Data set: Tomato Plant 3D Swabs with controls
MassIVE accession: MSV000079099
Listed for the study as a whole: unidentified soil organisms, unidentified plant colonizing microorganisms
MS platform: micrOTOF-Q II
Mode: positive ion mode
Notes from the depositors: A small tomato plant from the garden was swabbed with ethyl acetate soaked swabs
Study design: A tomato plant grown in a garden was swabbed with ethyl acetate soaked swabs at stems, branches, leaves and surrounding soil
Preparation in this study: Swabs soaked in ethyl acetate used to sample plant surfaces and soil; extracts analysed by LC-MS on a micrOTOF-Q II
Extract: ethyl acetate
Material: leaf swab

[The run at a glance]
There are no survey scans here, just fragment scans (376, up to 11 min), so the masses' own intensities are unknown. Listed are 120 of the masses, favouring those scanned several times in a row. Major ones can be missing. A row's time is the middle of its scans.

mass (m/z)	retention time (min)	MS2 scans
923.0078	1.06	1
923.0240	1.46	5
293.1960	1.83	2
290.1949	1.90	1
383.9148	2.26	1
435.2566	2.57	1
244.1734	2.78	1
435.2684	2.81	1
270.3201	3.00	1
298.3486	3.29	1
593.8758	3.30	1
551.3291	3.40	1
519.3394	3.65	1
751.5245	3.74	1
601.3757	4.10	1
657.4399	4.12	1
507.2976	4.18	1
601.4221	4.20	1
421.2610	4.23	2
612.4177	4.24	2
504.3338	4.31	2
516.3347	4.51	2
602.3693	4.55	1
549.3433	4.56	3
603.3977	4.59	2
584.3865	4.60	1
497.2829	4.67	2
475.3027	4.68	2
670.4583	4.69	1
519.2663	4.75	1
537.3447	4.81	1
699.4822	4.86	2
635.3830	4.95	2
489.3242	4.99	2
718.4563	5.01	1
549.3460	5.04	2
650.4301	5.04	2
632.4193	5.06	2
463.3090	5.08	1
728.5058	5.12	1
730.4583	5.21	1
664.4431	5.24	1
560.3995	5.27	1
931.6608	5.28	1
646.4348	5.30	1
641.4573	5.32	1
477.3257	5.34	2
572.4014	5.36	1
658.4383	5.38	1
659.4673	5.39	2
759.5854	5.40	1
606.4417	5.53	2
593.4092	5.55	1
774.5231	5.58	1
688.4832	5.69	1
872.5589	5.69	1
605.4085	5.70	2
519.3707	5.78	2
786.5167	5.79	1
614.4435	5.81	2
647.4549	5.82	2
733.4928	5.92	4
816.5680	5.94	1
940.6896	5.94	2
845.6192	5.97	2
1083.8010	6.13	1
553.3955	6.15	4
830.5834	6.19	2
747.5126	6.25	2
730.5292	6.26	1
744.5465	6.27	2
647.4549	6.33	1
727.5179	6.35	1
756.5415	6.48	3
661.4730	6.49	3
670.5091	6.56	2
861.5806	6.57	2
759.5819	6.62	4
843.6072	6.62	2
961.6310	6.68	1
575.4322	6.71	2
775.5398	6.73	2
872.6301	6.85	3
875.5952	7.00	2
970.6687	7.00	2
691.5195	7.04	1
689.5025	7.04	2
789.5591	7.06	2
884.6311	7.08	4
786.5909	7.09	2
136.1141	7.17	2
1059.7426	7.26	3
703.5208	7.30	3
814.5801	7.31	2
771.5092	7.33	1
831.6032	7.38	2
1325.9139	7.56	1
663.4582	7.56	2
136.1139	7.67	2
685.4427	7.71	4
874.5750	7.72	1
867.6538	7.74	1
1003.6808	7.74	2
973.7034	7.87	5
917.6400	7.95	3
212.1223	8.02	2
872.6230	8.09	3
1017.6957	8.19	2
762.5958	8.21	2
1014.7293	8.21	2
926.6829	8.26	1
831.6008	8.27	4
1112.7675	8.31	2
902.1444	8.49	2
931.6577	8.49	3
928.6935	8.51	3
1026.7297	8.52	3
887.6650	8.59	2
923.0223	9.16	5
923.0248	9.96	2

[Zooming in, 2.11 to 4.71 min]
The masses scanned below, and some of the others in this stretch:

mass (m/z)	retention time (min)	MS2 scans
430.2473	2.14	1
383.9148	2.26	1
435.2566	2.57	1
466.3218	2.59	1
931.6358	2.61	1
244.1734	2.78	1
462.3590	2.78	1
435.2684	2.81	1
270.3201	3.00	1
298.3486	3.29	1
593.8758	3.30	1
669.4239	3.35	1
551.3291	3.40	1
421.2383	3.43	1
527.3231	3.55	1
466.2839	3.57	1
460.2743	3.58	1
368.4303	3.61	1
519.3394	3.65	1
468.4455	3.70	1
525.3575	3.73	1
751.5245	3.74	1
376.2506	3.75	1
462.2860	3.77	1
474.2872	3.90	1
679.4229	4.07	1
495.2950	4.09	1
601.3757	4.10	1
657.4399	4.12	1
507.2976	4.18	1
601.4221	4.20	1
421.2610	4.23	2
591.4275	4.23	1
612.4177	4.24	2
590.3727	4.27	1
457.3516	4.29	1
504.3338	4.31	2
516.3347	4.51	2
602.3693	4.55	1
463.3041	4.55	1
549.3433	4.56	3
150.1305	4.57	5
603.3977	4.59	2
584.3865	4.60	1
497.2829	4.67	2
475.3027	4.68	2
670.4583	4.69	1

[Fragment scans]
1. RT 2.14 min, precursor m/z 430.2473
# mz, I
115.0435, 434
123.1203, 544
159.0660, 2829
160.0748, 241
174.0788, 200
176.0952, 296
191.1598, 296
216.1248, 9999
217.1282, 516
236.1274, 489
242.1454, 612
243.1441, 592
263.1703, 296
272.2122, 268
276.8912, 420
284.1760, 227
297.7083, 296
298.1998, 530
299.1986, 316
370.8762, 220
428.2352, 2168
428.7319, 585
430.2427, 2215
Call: [M+H]+ of C21H35NO8, probably COC(=O)CCC(=O)OCCN1C(C)(C)CC(OC(=O)CCC(=O)OC)CC1(C)C.
Structure candidates for C21H35NO8 [M+H]+, most likely first: COC(=O)CCC(=O)OCCN1C(C)(C)CC(OC(=O)CCC(=O)OC)CC1(C)C (0.74) | none of these (0.26)
Fragment ions: 298.1998 C16H28NO4+ loss of C5H8O4 | 236.1274 C13H18NO3+ loss of C8H18O5 | 216.1248 C10H18NO4+ | 159.0660 C7H11O4+ (piece *CCOC(=O)CCC(=O)OC)

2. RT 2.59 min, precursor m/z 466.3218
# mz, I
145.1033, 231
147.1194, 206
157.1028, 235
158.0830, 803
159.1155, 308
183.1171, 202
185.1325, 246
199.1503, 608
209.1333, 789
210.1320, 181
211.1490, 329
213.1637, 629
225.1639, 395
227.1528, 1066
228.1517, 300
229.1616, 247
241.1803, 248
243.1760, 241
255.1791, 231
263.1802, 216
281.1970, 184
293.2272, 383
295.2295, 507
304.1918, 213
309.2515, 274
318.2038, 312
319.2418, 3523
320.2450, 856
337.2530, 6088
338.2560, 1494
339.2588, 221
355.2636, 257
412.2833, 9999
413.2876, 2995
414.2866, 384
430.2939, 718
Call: [M+H]+ of C26H43NO6; best candidate, uncertain: glycocholic acid, CC(CCC(=O)NCC(=O)O)C1CCC2C3C(O)CC4CC(O)CCC4(C)C3CC(O)C12C.
Structure candidates for C26H43NO6 [M+H]+, most likely first: glycocholic acid, CC(CCC(=O)NCC(=O)O)C1CCC2C3C(O)CC4CC(O)CCC4(C)C3CC(O)C12C (0.57) | CC(CCC(=O)NCC(=O)O)C1CCC2C3(O)CCC4CC(O)CCC4(C)C3CC(O)C12C (0.06) | none of these (0.37)
Fragment ions: 430.2939 C26H40NO4+ loss of 2 H2O | 337.2530 C24H33O+ | 319.2418 C24H31+ | 295.2295 C18H31O3+ loss of C8H13NO3 | 213.1637 C16H21+ | 209.1333 C16H17+ | 199.1503 C15H19+ | 158.0830 C7H12NO3+

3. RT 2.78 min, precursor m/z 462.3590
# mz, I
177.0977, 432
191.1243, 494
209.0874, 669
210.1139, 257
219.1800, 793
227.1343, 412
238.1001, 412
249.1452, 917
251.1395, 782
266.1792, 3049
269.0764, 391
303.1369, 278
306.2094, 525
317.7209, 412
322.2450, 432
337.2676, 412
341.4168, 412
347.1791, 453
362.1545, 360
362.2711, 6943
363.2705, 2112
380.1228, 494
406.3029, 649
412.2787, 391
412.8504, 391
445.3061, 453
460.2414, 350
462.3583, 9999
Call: Ion C28H48NO4+, likely [M+H]+ of C28H47NO4; structure open. A better scan would help confirm this.
Structure candidates for C28H47NO4 [M+H]+, most likely first: CC(C)(C)c1cc(CCC(=O)OCCN2C(C)(C)CC(O)CC2(C)C)cc(C(C)(C)C)c1O (in silico) (0.15) | CC(C)(C)c1cc(CCC(=O)OC2CC(C)(C)N(CCO)C(C)(C)C2)cc(C(C)(C)C)c1O (0.05) | CCCCc1cc(CCC(=O)OCCN2C(C)(C)CC(O)CC2(C)C)cc(CCCC)c1O (0.04) | none of these (0.76)
Fragment ions: 462.3583 C28H48NO4+ precursor | 363.2705 C26H35O+ | 362.2711 C22H36NO3+ loss of C6H12O | 306.2094 C18H28NO3+ loss of C10H20O | 266.1792 C15H24NO3+ loss of C13H24O

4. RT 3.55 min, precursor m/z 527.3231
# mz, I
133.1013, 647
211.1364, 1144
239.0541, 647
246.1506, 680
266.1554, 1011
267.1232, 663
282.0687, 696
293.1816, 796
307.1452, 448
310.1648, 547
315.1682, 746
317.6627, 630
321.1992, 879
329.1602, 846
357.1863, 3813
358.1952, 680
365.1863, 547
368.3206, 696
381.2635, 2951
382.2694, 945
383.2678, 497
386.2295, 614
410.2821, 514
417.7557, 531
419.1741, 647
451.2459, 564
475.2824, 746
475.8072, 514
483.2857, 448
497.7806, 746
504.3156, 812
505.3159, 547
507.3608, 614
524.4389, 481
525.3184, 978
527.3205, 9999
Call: Composition C26H48NaO9+; not identified further. A better scan would help confirm this.

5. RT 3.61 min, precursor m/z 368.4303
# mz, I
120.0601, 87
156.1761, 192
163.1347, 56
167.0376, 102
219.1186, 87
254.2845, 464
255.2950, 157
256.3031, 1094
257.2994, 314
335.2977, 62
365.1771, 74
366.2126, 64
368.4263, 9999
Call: [M]+ of C25H54N; best candidate, uncertain: methyltrioctylammonium, CCCCCCCC[N+](C)(CCCCCCCC)CCCCCCCC. A better scan would help confirm this.
Structure candidates for C25H54N [M]+, most likely first: methyltrioctylammonium, CCCCCCCC[N+](C)(CCCCCCCC)CCCCCCCC (0.56) | none of these (0.44)
Fragment ions: 368.4263 C25H54N+ precursor | 256.3031 C17H38N+ loss of C8H16 | 254.2845 C17H36N+ loss of C8H18 | 156.1761 C10H22N+

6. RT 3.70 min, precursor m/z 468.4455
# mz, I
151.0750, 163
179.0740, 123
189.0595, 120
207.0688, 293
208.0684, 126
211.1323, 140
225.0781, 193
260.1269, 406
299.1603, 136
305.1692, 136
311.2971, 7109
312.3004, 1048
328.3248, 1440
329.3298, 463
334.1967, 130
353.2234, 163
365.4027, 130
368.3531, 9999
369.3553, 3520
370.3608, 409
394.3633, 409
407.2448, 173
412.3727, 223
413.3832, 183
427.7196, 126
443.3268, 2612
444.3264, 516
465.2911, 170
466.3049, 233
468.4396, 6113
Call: Tentatively CCCCCCCCCCCCCCCCCC(=O)OCCN1C(C)(C)CC(O)CC1(C)C or a related isomer (C29H57NO3, [M+H]+). A better scan would help confirm this.
Fragment ions: 468.4396 C29H58NO3+ precursor | 368.3531 C23H46NO2+ loss of C6H12O | 328.3248 C20H42NO2+ loss of C9H16O | 311.2971 C20H39O2+ loss of C9H19NO

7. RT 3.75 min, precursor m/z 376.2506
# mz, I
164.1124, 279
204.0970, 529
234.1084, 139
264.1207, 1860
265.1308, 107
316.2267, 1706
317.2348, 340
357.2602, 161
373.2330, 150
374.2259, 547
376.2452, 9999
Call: Ion C20H35NNaO4+, likely [M+Na]+ of C20H35NO4; structure open.
Fragment ions: 376.2452 C20H35NNaO4+ precursor | 316.2267 C18H31NNaO2+ loss of C2H4O2 | 264.1207 C12H19NNaO4+ loss of C8H16 | 234.1084 C11H17NNaO3+ loss of C9H18O

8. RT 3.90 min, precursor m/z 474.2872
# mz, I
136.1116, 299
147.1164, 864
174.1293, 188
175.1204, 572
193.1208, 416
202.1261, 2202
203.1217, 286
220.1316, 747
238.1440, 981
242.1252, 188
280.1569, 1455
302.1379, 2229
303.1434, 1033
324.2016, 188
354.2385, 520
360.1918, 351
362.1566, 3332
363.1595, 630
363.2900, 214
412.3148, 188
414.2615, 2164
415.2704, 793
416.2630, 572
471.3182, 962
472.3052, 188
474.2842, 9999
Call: Ion formula probably C25H41NNaO6+.
Fragment ions: 474.2842 C25H41NNaO6+ precursor | 414.2615 C23H37NNaO4+ loss of C2H4O2 | 362.1566 C17H25NNaO6+ loss of C8H16 | 302.1379 C15H21NNaO4+ loss of C10H20O2 | 280.1569 C15H22NO4+ loss of C10H19NaO2 | 220.1316 C11H19NNaO2+ | 193.1208 C10H18NaO2+ | 174.1293 C12H16N+

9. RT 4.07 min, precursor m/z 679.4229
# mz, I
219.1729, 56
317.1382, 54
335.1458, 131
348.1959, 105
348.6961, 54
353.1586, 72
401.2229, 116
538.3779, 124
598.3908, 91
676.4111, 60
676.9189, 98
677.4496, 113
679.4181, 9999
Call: [M+Na]+ of C39H60O8; best candidate, uncertain: CC(C)(C)c1cc(CCC(=O)OCC(CO)(CO)COC(=O)CCc2cc(C(C)(C)C)c(O)c(C(C)(C)C)c2)cc(C(C)(C)C)c1O. This ion alone may not settle the call.
Fragment ions: 679.4181 C39H60NaO8+ precursor | 401.2229 C20H33O8+

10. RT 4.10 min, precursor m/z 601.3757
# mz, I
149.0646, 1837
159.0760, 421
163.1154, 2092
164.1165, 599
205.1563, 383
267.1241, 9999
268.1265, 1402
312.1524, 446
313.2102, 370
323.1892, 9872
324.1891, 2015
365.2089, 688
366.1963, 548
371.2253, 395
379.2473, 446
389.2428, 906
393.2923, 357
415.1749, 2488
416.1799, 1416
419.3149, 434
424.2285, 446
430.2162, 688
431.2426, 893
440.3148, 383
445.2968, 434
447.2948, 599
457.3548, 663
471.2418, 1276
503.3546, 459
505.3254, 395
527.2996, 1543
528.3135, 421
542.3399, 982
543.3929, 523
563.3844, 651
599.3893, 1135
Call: Ion C35H53O8+, likely [M+H]+ of C35H52O8; structure open.
Structure candidates for C35H52O8 [M+H]+, most likely first: CC(C)(C)c1cc(CCC(=O)OCC(CO)(CO)COC(=O)CCc2cc(C(C)(C)C)c(O)c(C(C)(C)C)c2)ccc1O (in silico) (0.12) | none of these (0.88)
Fragment ions: 527.2996 C31H43O7+ loss of C4H10O | 471.2418 C27H35O7+ loss of C8H18O | 447.2948 C23H43O8+ loss of C12H10 | 445.2968 C27H41O5+ loss of C8H12O3 | 431.2426 C25H35O6+ loss of C10H18O2 | 419.3149 C26H43O4+ loss of C9H10O4 | 415.1749 C23H27O7+ loss of C12H26O | 379.2473 C22H35O5+ | 365.2089 C24H29O3+ | 323.1892 C18H27O5+ | 267.1241 C14H19O5+

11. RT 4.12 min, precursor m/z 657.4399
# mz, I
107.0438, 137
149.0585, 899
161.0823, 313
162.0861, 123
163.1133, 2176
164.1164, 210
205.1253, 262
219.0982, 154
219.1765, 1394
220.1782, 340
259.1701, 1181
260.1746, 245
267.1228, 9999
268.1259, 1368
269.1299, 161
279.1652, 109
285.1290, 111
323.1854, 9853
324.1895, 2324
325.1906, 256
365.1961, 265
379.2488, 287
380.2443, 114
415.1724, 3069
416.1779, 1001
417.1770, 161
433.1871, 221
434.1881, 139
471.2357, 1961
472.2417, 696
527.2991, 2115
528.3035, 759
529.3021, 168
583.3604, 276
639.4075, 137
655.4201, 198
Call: Appears at about the same time as scan 9, and the two masses fit one molecule, C39H60O8, as [M+Na]+ there and [M+H]+ here. [M+H]+ of C39H60O8; best candidate, uncertain: CC(C)(C)c1cc(CCC(=O)OCC(CO)(CO)COC(=O)CCc2cc(C(C)(C)C)c(O)c(C(C)(C)C)c2)cc(C(C)(C)C)c1O.
Structure candidates for C39H60O8 [M+H]+, most likely first: CC(C)(C)c1cc(CCC(=O)OCC(CO)(CO)COC(=O)CCc2cc(C(C)(C)C)c(O)c(C(C)(C)C)c2)cc(C(C)(C)C)c1O (0.65) | CC(C)(C)c1cc(CCC(=O)OCC(C)(COC(=O)CCc2cc(C(C)(C)C)c(O)c(C(C)(C)C)c2)C(O)O)cc(C(C)(C)C)c1O (0.07) | none of these (0.28)
Fragment ions: 527.2991 C31H43O7+ loss of C8H18O | 471.2357 C27H35O7+ loss of C12H26O | 415.1724 C23H27O7+ | 323.1854 C18H27O5+ | 267.1228 C14H19O5+ | 259.1701 C17H23O2+ | 219.1765 C15H23O+ | 163.1133 C11H15O+

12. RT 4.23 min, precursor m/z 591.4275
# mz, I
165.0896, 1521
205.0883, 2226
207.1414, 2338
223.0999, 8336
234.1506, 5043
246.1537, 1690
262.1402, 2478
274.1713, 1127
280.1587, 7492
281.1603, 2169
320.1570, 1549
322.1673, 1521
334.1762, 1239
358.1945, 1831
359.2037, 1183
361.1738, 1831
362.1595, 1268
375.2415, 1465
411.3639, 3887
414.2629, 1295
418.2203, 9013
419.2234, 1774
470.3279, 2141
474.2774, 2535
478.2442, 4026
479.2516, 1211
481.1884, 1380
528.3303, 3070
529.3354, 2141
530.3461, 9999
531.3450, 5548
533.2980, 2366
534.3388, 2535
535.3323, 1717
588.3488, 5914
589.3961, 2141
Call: Ion formula probably C35H59O7+. A better scan would help confirm this.

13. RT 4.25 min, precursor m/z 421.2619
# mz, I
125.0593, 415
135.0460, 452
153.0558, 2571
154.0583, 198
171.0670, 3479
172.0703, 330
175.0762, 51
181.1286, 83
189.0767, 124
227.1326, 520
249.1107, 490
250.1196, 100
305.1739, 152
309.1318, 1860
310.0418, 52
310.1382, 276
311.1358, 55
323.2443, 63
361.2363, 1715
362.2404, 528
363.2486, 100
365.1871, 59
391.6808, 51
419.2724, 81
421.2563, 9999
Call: Ion C22H38NaO6+, likely [M+Na]+ of C22H38O6; structure open.
Fragment ions: 421.2563 C22H38NaO6+ precursor | 361.2363 C20H34NaO4+ loss of C2H4O2 | 309.1318 C14H22NaO6+ loss of C8H16 | 305.1739 C16H26NaO4+ loss of C6H12O2 | 249.1107 C12H18NaO4+ loss of C10H20O2 | 171.0670 C8H11O4+ | 153.0558 C8H9O3+ | 135.0460 C8H7O2+

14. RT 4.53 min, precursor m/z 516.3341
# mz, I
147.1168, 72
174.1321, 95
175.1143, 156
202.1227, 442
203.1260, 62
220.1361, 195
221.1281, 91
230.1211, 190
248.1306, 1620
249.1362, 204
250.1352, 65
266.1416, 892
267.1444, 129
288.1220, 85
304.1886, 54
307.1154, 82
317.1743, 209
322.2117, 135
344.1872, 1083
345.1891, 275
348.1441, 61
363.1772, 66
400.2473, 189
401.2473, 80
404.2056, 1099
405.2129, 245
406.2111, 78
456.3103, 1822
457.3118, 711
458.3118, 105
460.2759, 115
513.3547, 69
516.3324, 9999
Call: Ion C28H47NNaO6+, likely [M+Na]+ of C28H47NO6; structure open.
Fragment ions: 516.3324 C28H47NNaO6+ precursor | 456.3103 C26H43NNaO4+ loss of C2H4O2 | 404.2056 C20H31NNaO6+ loss of C8H16 | 400.2473 C22H35NNaO4+ loss of C6H12O2 | 344.1872 C18H27NNaO4+ loss of C10H20O2 | 288.1220 C14H19NNaO4+ | 266.1416 C14H20NO4+ | 248.1306 C14H18NO3+ | 230.1211 C14H16NO2+ | 220.1361 C13H18NO2+ | 175.1143 C12H15O+

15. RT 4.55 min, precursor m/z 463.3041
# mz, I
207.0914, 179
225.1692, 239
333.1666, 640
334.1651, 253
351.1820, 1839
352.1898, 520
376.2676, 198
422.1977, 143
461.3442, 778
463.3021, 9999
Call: Ion C25H44NaO6+, likely [M+Na]+ of C25H44O6; structure open. A better scan would help confirm this.
Fragment ions: 463.3021 C25H44NaO6+ precursor | 351.1820 C17H28NaO6+ loss of C8H16 | 333.1666 C17H26NaO5+ loss of C8H18O

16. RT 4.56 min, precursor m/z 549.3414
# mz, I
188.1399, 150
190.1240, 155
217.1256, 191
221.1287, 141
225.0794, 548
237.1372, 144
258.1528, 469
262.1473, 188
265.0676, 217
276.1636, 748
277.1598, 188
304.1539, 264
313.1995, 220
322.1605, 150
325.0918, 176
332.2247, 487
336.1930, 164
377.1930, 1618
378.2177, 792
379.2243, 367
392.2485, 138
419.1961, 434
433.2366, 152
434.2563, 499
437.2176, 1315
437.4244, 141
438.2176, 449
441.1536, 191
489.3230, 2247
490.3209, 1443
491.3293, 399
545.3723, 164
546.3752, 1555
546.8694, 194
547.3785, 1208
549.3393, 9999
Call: Ion formula probably C29H50NaO8+.

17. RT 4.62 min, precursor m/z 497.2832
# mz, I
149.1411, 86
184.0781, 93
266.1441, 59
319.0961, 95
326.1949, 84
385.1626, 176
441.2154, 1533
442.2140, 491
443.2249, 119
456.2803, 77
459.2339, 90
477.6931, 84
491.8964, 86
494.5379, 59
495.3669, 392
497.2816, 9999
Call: [M+Na]+ of C28H43O4P; best candidate, uncertain: bis(2,4-ditert-butylphenyl) hydrogen phosphate, CC(C)(C)c1ccc(OP(=O)(O)Oc2ccc(C(C)(C)C)cc2C(C)(C)C)c(C(C)(C)C)c1. Likely class: Organic phosphoric acids and derivatives. This ion alone may not settle the call.
Fragment ions: 497.2816 C28H43NaO4P+ precursor | 441.2154 C24H35NaO4P+ loss of C4H8

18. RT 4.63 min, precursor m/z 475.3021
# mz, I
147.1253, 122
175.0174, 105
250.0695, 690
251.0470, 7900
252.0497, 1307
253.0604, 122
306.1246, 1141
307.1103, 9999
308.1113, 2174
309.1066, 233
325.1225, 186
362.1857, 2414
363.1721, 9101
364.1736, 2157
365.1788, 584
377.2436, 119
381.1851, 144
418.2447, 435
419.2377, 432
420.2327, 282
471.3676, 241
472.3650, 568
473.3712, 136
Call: Appears at about the same time as scan 17, and the two masses fit one molecule, C28H43O4P, as [M+Na]+ there and [M+H]+ here. [M+H]+ of C28H43O4P; best candidate, uncertain: bis(2,4-ditert-butylphenyl) hydrogen phosphate, CC(C)(C)c1ccc(OP(=O)(O)Oc2ccc(C(C)(C)C)cc2C(C)(C)C)c(C(C)(C)C)c1.
Structure candidates for C28H43O4P [M+H]+, most likely first: bis(2,4-ditert-butylphenyl) hydrogen phosphate, CC(C)(C)c1ccc(OP(=O)(O)Oc2ccc(C(C)(C)C)cc2C(C)(C)C)c(C(C)(C)C)c1 (0.69) | none of these (0.31)
Fragment ions: 419.2377 C24H36O4P+ loss of C4H8 | 363.1721 C20H28O4P+ loss of C8H16 | 307.1103 C16H20O4P+ loss of C12H24 | 251.0470 C12H12O4P+

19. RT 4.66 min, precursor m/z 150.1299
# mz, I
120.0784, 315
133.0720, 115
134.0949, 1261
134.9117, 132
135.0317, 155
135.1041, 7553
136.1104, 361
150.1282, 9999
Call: Ion formula probably C10H16N+.

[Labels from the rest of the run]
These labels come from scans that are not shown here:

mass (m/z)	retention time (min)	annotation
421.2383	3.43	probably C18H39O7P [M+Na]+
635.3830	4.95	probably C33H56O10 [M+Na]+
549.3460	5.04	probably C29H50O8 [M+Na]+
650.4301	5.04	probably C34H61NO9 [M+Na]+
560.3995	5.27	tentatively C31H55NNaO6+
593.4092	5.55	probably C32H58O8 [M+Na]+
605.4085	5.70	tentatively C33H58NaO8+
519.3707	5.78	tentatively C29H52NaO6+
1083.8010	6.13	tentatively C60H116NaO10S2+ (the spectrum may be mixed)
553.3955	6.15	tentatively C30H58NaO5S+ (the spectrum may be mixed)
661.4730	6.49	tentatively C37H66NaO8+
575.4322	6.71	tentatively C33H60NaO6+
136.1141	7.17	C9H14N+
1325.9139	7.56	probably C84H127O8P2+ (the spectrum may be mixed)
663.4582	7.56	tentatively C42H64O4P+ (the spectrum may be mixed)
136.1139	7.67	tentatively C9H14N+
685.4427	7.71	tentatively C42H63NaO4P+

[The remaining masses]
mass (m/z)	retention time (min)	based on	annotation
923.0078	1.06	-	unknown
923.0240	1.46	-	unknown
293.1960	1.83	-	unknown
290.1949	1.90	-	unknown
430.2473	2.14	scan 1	likely COC(=O)CCC(=O)OCCN1C(C)(C)CC(OC(=O)CCC(=O)OC)CC1(C)C, C21H35NO8 [M+H]+, usually a lab contaminant
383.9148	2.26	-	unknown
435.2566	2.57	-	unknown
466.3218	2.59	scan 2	tentatively glycocholic acid, C26H43NO6 [M+H]+
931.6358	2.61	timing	probably [2M+H]+ of the molecule that gives 466.3218 (tentatively glycocholic acid)
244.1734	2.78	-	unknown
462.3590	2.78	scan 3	probably C28H47NO4 [M+H]+
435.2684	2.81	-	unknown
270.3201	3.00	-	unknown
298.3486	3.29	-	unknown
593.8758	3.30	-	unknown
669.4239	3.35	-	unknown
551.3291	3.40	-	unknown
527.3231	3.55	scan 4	probably C26H48NaO9+
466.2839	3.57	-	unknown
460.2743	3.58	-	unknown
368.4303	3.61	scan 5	tentatively methyltrioctylammonium, C25H54N [M]+, usually a lab contaminant
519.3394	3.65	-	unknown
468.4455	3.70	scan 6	tentatively CCCCCCCCCCCCCCCCCC(=O)OCCN1C(C)(C)CC(O)CC1(C)C or an isomer, C29H57NO3 [M+H]+, usually a lab contaminant
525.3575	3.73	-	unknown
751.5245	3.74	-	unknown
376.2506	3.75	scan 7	probably C20H35NO4 [M+Na]+
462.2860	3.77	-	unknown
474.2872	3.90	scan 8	tentatively C25H41NNaO6+
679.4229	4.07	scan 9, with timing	probably [M+Na]+ of the molecule that gives 657.4399 (C39H60O8), usually a lab contaminant
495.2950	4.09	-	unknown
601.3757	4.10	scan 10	probably C35H52O8 [M+H]+
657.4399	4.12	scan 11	tentatively CC(C)(C)c1cc(CCC(=O)OCC(CO)(CO)COC(=O)CCc2cc(C(C)(C)C)c(O)c(C(C)(C)C)c2)cc(C(C)(C)C)c1O, C39H60O8 [M+H]+, usually a lab contaminant
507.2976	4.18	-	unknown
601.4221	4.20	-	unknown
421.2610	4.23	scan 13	probably C22H38O6 [M+Na]+
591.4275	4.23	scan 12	tentatively C35H59O7+
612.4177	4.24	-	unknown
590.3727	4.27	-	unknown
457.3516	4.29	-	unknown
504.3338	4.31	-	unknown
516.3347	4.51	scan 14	probably C28H47NO6 [M+Na]+
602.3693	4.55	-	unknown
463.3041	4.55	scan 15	probably C25H44O6 [M+Na]+
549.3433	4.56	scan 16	tentatively C29H50NaO8+
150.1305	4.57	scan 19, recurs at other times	tentatively C10H16N+ (perhaps background, or a peak's tail)
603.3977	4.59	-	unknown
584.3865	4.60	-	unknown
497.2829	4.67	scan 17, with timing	probably [M+Na]+ of the molecule that gives 475.3027 (C28H43O4P), usually a lab contaminant
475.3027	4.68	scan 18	tentatively bis(2,4-ditert-butylphenyl) hydrogen phosphate, C28H43O4P [M+H]+, usually a lab contaminant
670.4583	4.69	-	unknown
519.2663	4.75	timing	probably [M+2Na-H]+ of the molecule that gives 475.3027 (C28H43O4P), usually a lab contaminant
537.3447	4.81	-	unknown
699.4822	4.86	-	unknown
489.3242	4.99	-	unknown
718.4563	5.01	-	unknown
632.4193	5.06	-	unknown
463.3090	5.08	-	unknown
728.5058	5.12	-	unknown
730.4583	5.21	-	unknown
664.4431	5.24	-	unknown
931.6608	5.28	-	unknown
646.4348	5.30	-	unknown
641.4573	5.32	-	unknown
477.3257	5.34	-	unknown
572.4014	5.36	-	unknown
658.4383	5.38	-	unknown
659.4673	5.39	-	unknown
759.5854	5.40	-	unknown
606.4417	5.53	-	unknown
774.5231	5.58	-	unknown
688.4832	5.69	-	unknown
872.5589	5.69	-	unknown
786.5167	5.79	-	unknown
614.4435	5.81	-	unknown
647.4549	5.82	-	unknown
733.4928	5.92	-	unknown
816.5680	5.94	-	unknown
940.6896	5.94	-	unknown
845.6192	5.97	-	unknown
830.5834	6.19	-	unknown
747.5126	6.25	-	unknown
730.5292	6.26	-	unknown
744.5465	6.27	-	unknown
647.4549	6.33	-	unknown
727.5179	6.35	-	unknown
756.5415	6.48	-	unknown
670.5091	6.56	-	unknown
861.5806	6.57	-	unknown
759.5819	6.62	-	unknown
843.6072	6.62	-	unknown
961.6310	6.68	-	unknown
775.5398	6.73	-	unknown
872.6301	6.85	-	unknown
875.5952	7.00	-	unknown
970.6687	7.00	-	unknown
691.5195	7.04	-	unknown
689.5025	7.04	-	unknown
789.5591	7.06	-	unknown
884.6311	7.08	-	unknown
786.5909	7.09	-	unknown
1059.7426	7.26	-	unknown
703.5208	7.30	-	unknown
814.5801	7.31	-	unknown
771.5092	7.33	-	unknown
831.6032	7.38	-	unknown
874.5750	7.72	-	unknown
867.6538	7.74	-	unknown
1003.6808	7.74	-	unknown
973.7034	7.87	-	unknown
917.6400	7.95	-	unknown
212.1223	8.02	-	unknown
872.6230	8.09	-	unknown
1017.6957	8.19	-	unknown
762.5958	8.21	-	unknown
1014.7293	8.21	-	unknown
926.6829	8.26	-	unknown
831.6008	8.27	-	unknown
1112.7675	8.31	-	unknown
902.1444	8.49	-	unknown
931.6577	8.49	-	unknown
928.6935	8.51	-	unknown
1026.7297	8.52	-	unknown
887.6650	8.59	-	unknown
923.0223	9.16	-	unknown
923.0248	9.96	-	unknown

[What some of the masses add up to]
- At 2.59 min, 2 masses probably come from one molecule, tentatively glycocholic acid (C26H43NO6): 466.3218 [M+H]+ and 931.6358 [2M+H]+.
- At 4.12 min, 2 masses probably come from one molecule, tentatively CC(C)(C)c1cc(CCC(=O)OCC(CO)(CO)COC(=O)CCc2cc(C(C)(C)C)c(O)c(C(C)(C)C)c2)cc(C(C)(C)C)c1O (C39H60O8), usually a lab contaminant: 657.4399 [M+H]+ and 679.4229 [M+Na]+.
- At 4.68 min, 3 masses probably come from one molecule, tentatively bis(2,4-ditert-butylphenyl) hydrogen phosphate (C28H43O4P), usually a lab contaminant: 475.3027 [M+H]+, 497.2829 [M+Na]+ and 519.2663 [M+2Na-H]+.